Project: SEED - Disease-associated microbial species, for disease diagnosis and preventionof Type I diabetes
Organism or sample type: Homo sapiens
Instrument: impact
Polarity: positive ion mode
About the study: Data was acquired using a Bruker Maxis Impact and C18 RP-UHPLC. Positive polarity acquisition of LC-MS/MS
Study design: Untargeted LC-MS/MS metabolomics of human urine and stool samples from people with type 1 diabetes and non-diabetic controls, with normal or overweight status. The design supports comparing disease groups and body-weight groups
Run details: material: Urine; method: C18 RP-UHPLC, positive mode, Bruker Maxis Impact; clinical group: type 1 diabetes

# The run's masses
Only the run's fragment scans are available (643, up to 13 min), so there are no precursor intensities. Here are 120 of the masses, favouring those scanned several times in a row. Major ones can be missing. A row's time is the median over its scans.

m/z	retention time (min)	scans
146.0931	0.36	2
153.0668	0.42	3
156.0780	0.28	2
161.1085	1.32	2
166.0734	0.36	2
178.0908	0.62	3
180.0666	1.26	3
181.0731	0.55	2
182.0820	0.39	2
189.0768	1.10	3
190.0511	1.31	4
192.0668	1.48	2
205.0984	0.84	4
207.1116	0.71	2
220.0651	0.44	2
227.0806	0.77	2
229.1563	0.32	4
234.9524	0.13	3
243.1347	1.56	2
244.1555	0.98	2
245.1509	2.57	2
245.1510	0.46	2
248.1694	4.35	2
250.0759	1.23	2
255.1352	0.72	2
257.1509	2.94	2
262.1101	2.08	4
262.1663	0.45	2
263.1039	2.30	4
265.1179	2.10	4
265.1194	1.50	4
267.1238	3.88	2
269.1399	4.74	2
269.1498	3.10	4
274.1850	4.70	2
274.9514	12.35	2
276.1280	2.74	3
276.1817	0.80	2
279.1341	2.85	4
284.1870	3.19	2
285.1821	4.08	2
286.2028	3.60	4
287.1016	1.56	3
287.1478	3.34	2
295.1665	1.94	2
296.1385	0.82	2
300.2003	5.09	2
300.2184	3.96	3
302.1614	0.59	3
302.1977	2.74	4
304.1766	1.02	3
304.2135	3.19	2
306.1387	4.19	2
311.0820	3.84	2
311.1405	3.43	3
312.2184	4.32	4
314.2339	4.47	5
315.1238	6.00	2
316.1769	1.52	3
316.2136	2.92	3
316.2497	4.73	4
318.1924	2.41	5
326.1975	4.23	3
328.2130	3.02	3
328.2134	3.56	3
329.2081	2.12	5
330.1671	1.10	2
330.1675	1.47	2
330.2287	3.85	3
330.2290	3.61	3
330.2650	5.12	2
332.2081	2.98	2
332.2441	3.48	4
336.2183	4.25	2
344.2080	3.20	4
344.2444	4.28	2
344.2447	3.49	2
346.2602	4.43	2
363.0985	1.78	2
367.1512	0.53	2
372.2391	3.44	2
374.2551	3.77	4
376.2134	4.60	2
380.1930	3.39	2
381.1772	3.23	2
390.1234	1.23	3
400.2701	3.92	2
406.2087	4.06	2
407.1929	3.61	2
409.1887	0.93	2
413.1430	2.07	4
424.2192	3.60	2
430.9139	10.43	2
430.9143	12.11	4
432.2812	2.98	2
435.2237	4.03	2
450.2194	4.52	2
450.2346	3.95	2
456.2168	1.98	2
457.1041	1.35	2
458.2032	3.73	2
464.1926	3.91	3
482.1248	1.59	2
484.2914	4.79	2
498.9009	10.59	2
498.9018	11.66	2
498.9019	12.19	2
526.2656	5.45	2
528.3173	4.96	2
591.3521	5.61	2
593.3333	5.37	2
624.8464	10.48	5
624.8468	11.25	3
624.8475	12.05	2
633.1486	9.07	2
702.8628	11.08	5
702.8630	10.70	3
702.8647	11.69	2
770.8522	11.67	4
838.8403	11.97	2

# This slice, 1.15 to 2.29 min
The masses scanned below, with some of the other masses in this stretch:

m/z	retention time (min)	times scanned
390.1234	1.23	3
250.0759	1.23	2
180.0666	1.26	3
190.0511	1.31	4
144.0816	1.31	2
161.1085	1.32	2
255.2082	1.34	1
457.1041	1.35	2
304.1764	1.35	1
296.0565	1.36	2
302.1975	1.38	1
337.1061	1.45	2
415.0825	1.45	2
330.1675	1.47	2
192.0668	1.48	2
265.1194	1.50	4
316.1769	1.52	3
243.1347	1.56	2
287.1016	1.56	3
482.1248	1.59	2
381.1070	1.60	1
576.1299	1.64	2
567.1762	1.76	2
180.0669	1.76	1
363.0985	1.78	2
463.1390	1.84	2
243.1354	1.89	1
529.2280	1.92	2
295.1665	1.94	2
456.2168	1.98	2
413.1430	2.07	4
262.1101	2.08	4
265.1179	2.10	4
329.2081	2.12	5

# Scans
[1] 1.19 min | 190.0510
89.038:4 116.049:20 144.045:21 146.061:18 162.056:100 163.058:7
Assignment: Tentative: Kynurenic acid (C10H7NO3, [M+H]+), O=C(O)c1cc(=O)c2ccccc2[nH]1, or a close isomer. The isomer 1-oxo-1,2-dihydroisoquinoline-3-carboxylic acid (O=C(O)c1cc2ccccc2c(=O)[nH]1) fits about as well. Class: Organoheterocyclic compounds / Quinolines and derivatives.
Assigned peaks:
- 89.038 = C7H5+ loss of C3H3NO3
- 116.049 = C8H6N+ loss of C2H2O3
- 144.045 = C9H6NO+ loss of CH2O2
- 162.056 = C9H8NO2+ loss of CO

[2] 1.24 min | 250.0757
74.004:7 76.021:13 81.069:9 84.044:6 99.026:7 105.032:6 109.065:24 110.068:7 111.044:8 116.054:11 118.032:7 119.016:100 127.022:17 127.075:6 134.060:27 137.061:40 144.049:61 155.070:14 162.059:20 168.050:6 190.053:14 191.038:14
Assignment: C9H16NO5S+; most likely C9H15NO5S as [M+H]+. No structure assigned. (p = 0.96). Class: Carboxylic acids and derivatives.
Chance of each structure for C9H15NO5S [M+H]+:
- CC(=O)NC(CSCC(C)C(=O)O)C(=O)O: 0.26
- 2-(2-acetamido-2-carboxyethyl)sulfanylbutanoic acid, CCC(SCC(NC(C)=O)C(=O)O)C(=O)O: 0.03
- CC(=O)NC(CSCCCC(=O)O)C(=O)O (in silico): 0.03
- other: 0.68
Assigned peaks:
- 76.021 = C2H6NS+ loss of C7H10O5
- 84.044 = C4H6NO+ loss of C5H10O4S
- 99.026 = C5H7S+ loss of C4H9NO5
- 109.065 = C7H9O+ loss of C2H7NO4S
- 111.044 = C6H7O2+ loss of C3H9NO3S
- 116.054 = C5H10NS+ loss of C4H6O5
- 118.032 = C4H8NOS+ loss of C5H8O4
- 119.016 = C4H7O2S+ loss of C5H9NO3
- 127.022 = C6H7OS+ loss of C3H9NO4
- 127.075 = C7H11O2+ loss of C2H5NO3S
- 134.060 = C8H8NO+
- 137.061 = C8H9O2+
- 144.049 = C6H10NOS+ loss of C3H6O4
- 155.070 = C8H11O3+ loss of CH5NO2S
- 162.059 = C6H12NO2S+ loss of C3H4O3
- 168.050 = C8H10NOS+
- 190.053 = C7H12NO3S+ loss of C2H4O2
- 191.038 = C7H11O4S+ loss of C2H5NO

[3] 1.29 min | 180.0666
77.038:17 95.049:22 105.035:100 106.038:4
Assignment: Ion formula C9H10NO3+; adduct and structure open. (p = 1.00). Class: Benzene and substituted derivatives.
Assigned peaks:
- 77.038 = C6H5+ loss of C3H5NO3
- 95.049 = C6H7O+ loss of C3H3NO2
- 105.035 = C7H5O+ loss of C2H5NO2

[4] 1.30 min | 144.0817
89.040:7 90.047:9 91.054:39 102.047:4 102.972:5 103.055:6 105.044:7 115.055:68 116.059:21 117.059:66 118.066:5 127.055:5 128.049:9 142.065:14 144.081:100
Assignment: Ion formula C10H10N+; adduct and structure open. (p = 1.00). Class: Indoles and derivatives.
Assigned peaks:
- 89.040 = C7H5+ loss of C3H5N
- 90.047 = C7H6+•
- 91.054 = C7H7+ loss of C3H3N
- 103.055 = C8H7+ loss of C2H3N
- 115.055 = C9H7+ loss of CH3N
- 127.055 = C10H7+ loss of NH3
- 128.049 = C9H6N+ loss of CH4
- 144.081 = C10H10N+ precursor

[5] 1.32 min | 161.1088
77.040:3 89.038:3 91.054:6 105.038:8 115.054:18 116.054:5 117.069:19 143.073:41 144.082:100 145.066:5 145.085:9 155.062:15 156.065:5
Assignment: Likely Tryptamine, NCCc1c[nH]c2ccccc12 (C10H12N2, [M+H]+). (p = 0.83). Class: Indoles and derivatives.
Chance of each structure for C10H12N2 [M+H]+:
- Tryptamine, NCCc1c[nH]c2ccccc12: 0.83
- other: 0.17
Assigned peaks:
- 91.054 = C7H7+ loss of C3H6N2
- 115.054 = C9H7+ loss of CH6N2
- 117.069 = C9H9+ loss of CH4N2
- 143.073 = C10H9N+•
- 144.082 = C10H10N+ loss of NH3

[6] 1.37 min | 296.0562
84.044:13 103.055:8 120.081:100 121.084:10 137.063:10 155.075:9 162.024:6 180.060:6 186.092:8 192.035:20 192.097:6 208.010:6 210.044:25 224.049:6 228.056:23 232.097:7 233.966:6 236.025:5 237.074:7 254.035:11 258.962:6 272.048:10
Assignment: Likely calcium adduct ion: CaC10H14N3O5+. (p = 0.51)

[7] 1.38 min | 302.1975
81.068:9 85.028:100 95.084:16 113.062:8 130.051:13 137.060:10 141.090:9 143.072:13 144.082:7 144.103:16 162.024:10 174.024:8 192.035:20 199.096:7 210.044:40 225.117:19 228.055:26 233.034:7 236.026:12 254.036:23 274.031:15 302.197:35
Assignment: CAR 8:1;O, C15H27NO5, [M+H]+; acylcarnitine by its class-specific fragments. Only the carbons, unsaturation and extra oxygens of the chain are known.
Assigned peaks:
- 85.028 = C4H5O2+
- 130.051 = C5H8NO3+ loss of C10H20O2
- 137.060 = C8H9O2+
- 141.090 = C8H13O2+ loss of C7H15NO3
- 144.082 = C10H10N+
- 144.103 = C7H14NO2+ loss of C8H14O3
- 199.096 = C10H15O4+ loss of C5H13NO
- 302.197 = C15H28NO5+ precursor

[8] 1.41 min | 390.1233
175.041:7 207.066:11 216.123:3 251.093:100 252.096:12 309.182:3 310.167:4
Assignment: C16H24NO8S+; most likely C16H24NO8S as [M]+. No structure assigned. (p = 0.82). Class: Cinnamic acids and derivatives.
Chance of each structure for C16H24NO8S [M]+:
- COc1cc(C=CC(=O)OCC[N+](C)(C)C)cc(OC)c1OS(=O)(=O)O (in silico): 0.15
- other: 0.85
Assigned peaks:
- 207.066 = C11H11O4+ loss of C5H13NO4S
- 251.093 = C13H15O5+ loss of C3H9NO3S
- 310.167 = C16H24NO5+ loss of SO3

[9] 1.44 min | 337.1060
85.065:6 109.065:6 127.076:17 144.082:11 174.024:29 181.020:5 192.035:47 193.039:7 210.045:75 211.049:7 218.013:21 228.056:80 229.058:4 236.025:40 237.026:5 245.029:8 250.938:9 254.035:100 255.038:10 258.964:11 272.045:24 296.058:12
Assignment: Tentatively Diethylene glycol dibenzoate, O=C(OCCOCCOC(=O)c1ccccc1)c1ccccc1 (C18H18O5, [M+Na]+). This ion alone may not settle the call. (p = 0.55).
Assigned peaks:
- 85.065 = C5H9O+
- 109.065 = C7H9O+
- 127.076 = C7H11O2+

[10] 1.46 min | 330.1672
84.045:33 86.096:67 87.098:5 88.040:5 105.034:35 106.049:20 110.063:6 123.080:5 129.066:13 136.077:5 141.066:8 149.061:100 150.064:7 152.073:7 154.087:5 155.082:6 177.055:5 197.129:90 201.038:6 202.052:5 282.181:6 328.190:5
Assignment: Fragments with one fitting formula: 86.096 C5H12N+, 84.045 C4H6NO+. Formula candidates: C14H24N3O6+, score 0.27. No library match.

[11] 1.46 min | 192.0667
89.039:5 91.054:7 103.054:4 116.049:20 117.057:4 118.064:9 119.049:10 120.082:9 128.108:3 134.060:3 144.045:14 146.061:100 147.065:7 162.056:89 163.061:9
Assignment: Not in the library, but it fragments like 1-oxo-1,2-dihydroisoquinoline-3-carboxylic acid (O=C(O)c1cc2ccccc2c(=O)[nH]1) offset by +2.0157 = +H2. Likely C10H9NO3, observed as [M+H]+. The formula is firmer than the structure.
Assigned peaks:
- 89.039 = C7H5+ loss of C3H5NO3
- 91.054 = C7H7+ loss of C3H3NO3
- 116.049 = C8H6N+ loss of C2H4O3
- 118.064 = C8H8N+ loss of C2H2O3
- 119.049 = C8H7O+ loss of C2H3NO2
- 120.082 = C8H10N+ loss of C2O3
- 134.060 = C8H8NO+ loss of C2H2O2
- 144.045 = C9H6NO+ loss of CH4O2
- 146.061 = C9H8NO+ loss of CH2O2
- 162.056 = C9H8NO2+ loss of CH2O

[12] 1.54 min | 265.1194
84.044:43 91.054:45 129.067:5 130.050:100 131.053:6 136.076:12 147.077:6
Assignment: Phenylacetylglutamine, C13H16N2O4, [M+H]+, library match (level 2). SMILES NC(=O)CCC(NC(=O)Cc1ccccc1)C(=O)O. Class: Organic acids and derivatives > Carboxylic acids and derivatives.
Assigned peaks:
- 84.044 = C4H6NO+ loss of C9H11NO3
- 91.054 = C7H7+ benzyl/tropylium
- 129.067 = C5H9N2O2+ loss of C8H8O2
- 130.050 = C5H8NO3+ loss of C8H9NO
- 136.076 = C8H10NO+ loss of C5H7NO3
- 147.077 = C5H11N2O3+ loss of C8H6O

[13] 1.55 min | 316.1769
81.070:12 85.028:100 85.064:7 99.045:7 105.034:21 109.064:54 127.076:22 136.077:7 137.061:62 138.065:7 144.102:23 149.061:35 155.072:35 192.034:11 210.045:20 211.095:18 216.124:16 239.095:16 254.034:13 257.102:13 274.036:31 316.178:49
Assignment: Lipid: CAR 8:2;O2 (C15H25NO6, [M+H]+).
Assigned peaks:
- 81.070 = C6H9+
- 85.028 = C4H5O2+
- 99.045 = C5H7O2+
- 105.034 = C7H5O+
- 109.064 = C7H9O+
- 127.076 = C7H11O2+ loss of C8H15NO4
- 137.061 = C8H9O2+ loss of C7H17NO4
- 144.102 = C7H14NO2+ loss of C8H12O4
- 149.061 = C9H9O2+
- 155.072 = C11H9N+•
- 216.124 = C10H18NO4+ loss of C5H8O2
- 257.102 = C12H17O6+ loss of C3H9N
- 316.178 = C15H26NO6+ precursor

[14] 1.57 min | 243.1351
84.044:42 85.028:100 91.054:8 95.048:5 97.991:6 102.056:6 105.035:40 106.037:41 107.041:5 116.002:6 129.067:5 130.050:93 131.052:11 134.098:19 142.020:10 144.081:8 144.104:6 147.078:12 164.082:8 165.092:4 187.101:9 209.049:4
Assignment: C11H19N2O4+; most likely C11H18N2O4 as [M+H]+. No structure assigned. (p = 0.96). Class: Carboxylic acids and derivatives.
Assigned peaks:
- 84.044 = C4H6NO+ loss of C7H13NO3
- 85.028 = C4H5O2+ loss of C7H14N2O2
- 91.054 = C7H7+ loss of C4H12N2O4
- 102.056 = C4H8NO2+ loss of C7H11NO2
- 129.067 = C5H9N2O2+ loss of C6H10O2
- 130.050 = C5H8NO3+ loss of C6H11NO
- 134.098 = C9H12N+ loss of C2H7NO4
- 144.081 = C10H10N+
- 147.078 = C5H11N2O3+ loss of C6H8O
- 165.092 = C10H13O2+ loss of CH6N2O2

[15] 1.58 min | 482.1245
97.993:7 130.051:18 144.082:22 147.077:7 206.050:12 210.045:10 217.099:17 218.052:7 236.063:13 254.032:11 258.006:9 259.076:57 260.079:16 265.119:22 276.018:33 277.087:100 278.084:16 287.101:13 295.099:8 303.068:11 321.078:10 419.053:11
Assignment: Fragments with one fitting formula: 144.082 C10H10N+, 130.051 C5H8NO3+. Formula candidates: C20H24N3O9S+, score 0.09. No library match.

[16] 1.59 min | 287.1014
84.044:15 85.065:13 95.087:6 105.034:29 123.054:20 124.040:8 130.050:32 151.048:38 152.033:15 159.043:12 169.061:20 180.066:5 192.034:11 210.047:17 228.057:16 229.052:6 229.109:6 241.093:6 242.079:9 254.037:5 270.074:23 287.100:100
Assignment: Appears at about the same time as scan 12, and together they fit one molecule, C13H16N2O4, as [M+H]+ there and [M+Na]+ here. Tentatively Phenylacetylglutamine, NC(=O)CCC(NC(=O)Cc1ccccc1)C(=O)O (C13H16N2O4, [M+Na]+). (p = 0.54). Class: Carboxylic acids and derivatives.
Chance of each structure for C13H16N2O4 [M+Na]+:
- Phenylacetylglutamine, NC(=O)CCC(NC(=O)Cc1ccccc1)C(=O)O: 0.54
- other: 0.46
Assigned peaks:
- 84.044 = C4H6NO+
- 85.065 = C5H9O+
- 105.034 = C7H5O+ loss of C6H11N2NaO3
- 123.054 = C4H8N2NaO+ loss of C9H8O3
- 124.040 = C6H6NO2+ loss of C7H10NNaO2
- 130.050 = C5H8NO3+ loss of C8H8NNaO
- 151.048 = C5H8N2NaO2+ loss of C8H8O2
- 152.033 = C5H7NNaO3+ loss of C8H9NO
- 159.043 = C8H8NaO2+ loss of C5H8N2O2
- 169.061 = C7H9N2O3+ loss of C6H7NaO
- 180.066 = C9H10NO3+ loss of C4H6NNaO
- 229.109 = C12H16NNaO2+•
- 242.079 = C12H13NNaO3+ loss of CH3NO
- 270.074 = C13H13NNaO4+ loss of NH3
- 287.100 = C13H16N2NaO4+ precursor

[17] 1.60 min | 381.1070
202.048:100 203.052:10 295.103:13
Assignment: Ion formula C18H18N2NaO6+; adduct and structure open. (p = 0.96). Class: Benzene and substituted derivatives.
Assigned peaks:
- 202.048 = C9H9NNaO3+ loss of C9H9NO3

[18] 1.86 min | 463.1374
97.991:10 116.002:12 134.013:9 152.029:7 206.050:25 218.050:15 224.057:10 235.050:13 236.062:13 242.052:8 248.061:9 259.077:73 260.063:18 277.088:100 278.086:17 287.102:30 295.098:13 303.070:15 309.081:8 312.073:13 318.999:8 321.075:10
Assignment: Mass differences fit C6H8O6 to 287.102. Formula candidates: C22H27N2O5S2+, score 0.10. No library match.

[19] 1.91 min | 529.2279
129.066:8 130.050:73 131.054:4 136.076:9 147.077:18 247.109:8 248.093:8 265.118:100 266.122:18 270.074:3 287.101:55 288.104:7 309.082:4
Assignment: Tentative composition C26H33N4O8+. (p = 0.80).
Assigned peaks:
- 129.066 = C5H9N2O2+
- 130.050 = C5H8NO3+
- 136.076 = C8H10NO+
- 147.077 = C5H11N2O3+
- 247.109 = C13H15N2O3+
- 248.093 = C13H14NO4+
- 265.118 = C13H17N2O4+

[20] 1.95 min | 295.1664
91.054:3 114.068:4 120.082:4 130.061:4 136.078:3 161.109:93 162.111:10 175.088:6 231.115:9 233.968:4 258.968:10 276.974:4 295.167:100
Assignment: Tentative composition C15H23N2O4+. A better scan would help confirm this. (p = 0.83).
Assigned peaks:
- 161.109 = C10H13N2+ loss of C5H10O4
- 175.088 = C10H11N2O+ loss of C5H12O3
- 231.115 = C13H15N2O2+
- 295.167 = C15H23N2O4+ precursor

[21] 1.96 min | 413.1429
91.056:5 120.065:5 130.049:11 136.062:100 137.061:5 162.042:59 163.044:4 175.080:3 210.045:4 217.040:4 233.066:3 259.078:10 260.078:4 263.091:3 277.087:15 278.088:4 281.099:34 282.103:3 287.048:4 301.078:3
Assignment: C15H20N6O8, [M+H]+: N6-Threonylcarbamoyladenosine or an isomer (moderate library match). O1C(CO)C(O)C(O)C1n1cnc2c(NC(=O)NC(C(=O)O)C(C)O)ncnc21. Compound class: Nucleosides, nucleotides, and analogues / Purine nucleosides.
Assigned peaks:
- 136.062 = C5H6N5+
- 137.061 = C8H9O2+
- 162.042 = C6H4N5O+

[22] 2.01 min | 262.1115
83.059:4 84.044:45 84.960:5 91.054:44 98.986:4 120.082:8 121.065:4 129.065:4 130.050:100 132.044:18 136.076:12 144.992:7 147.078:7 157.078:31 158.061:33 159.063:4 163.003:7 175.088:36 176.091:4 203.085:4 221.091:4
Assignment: Fragments with one fitting formula: 130.050 C5H8NO3+, 120.082 C8H10N+, 84.044 C4H6NO+. No confident formula. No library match.

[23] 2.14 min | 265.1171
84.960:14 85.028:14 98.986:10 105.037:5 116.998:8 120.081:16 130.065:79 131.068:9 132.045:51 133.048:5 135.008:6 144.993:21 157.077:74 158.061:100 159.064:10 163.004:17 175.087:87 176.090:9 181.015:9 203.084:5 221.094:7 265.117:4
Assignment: Fragments with one fitting formula: 130.065 C9H8N+, 120.081 C8H10N+, 85.028 C4H5O2+. No confident formula. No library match.

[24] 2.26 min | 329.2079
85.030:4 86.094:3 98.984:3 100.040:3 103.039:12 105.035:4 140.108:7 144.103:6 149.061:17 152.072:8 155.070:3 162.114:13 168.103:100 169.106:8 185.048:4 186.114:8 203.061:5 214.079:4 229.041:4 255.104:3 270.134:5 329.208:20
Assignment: C16H29N2O5+; most likely C16H28N2O5 as [M+H]+. No structure assigned. (p = 0.75).
Chance of each structure for C16H28N2O5 [M+H]+:
- C[N+](C)(C)CC(CC(=O)[O-])OC(=O)CCC(=O)N1CCCCC1 (in silico): 0.17
- other: 0.83
Assigned peaks:
- 103.039 = C4H7O3+
- 105.035 = C7H5O+
- 140.108 = C8H14NO+ loss of C8H15NO4
- 144.103 = C7H14NO2+ loss of C9H15NO3
- 149.061 = C9H9O2+
- 152.072 = C8H10NO2+ loss of C8H19NO3
- 168.103 = C9H14NO2+ loss of C7H15NO3
- 186.114 = C9H16NO3+ loss of C7H13NO2
- 270.134 = C13H20NO5+ loss of C3H9N
- 329.208 = C16H29N2O5+ precursor

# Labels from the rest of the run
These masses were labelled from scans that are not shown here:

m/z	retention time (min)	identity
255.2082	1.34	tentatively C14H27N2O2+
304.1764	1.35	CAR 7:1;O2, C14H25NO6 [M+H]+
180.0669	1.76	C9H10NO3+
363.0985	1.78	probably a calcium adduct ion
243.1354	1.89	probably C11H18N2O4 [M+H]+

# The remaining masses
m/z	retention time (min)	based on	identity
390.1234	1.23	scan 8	probably C16H24NO8S [M]+
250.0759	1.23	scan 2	probably C9H15NO5S [M+H]+
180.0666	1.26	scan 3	C9H10NO3+
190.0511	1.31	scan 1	tentatively Kynurenic acid or an isomer, C10H7NO3 [M+H]+
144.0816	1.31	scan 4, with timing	probably [M+H-NH3]+ of the molecule that gives 161.1085 (likely Tryptamine)
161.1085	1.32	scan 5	likely Tryptamine, C10H12N2 [M+H]+
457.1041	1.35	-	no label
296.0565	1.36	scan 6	probably a calcium adduct ion
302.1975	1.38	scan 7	CAR 8:1;O, C15H27NO5 [M+H]+
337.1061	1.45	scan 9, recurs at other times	tentatively Diethylene glycol dibenzoate, C18H18O5 [M+Na]+, usually a lab contaminant (perhaps background, or a peak's tail)
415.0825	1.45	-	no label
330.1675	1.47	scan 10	no label
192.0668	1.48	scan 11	probably C10H9NO3 [M+H]+
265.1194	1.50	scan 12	putatively Phenylacetylglutamine, C13H16N2O4 [M+H]+
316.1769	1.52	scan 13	CAR 8:2;O2, C15H25NO6 [M+H]+
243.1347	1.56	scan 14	probably C11H18N2O4 [M+H]+
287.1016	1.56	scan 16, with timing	probably [M+Na]+ of the molecule that gives 265.1194 (putatively Phenylacetylglutamine)
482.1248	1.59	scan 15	no label
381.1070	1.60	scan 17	C18H18N2NaO6+
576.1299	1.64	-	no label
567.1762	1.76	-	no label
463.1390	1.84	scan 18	no label
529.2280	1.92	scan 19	tentatively C26H33N4O8+
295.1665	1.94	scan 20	tentatively C15H23N2O4+
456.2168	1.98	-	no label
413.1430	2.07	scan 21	tentatively N6-Threonylcarbamoyladenosine or an isomer, C15H20N6O8 [M+H]+
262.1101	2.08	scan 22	no label
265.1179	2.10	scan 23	no label
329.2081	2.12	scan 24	probably C16H28N2O5 [M+H]+

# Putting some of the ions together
- At 1.32 min, 2 masses probably come from one molecule, likely Tryptamine (C10H12N2): 161.1085 [M+H]+ and 144.0816 [M+H-NH3]+.
- At 1.50 min, 2 masses probably come from one molecule, putatively Phenylacetylglutamine (C13H16N2O4): 265.1194 [M+H]+ and 287.1016 [M+Na]+.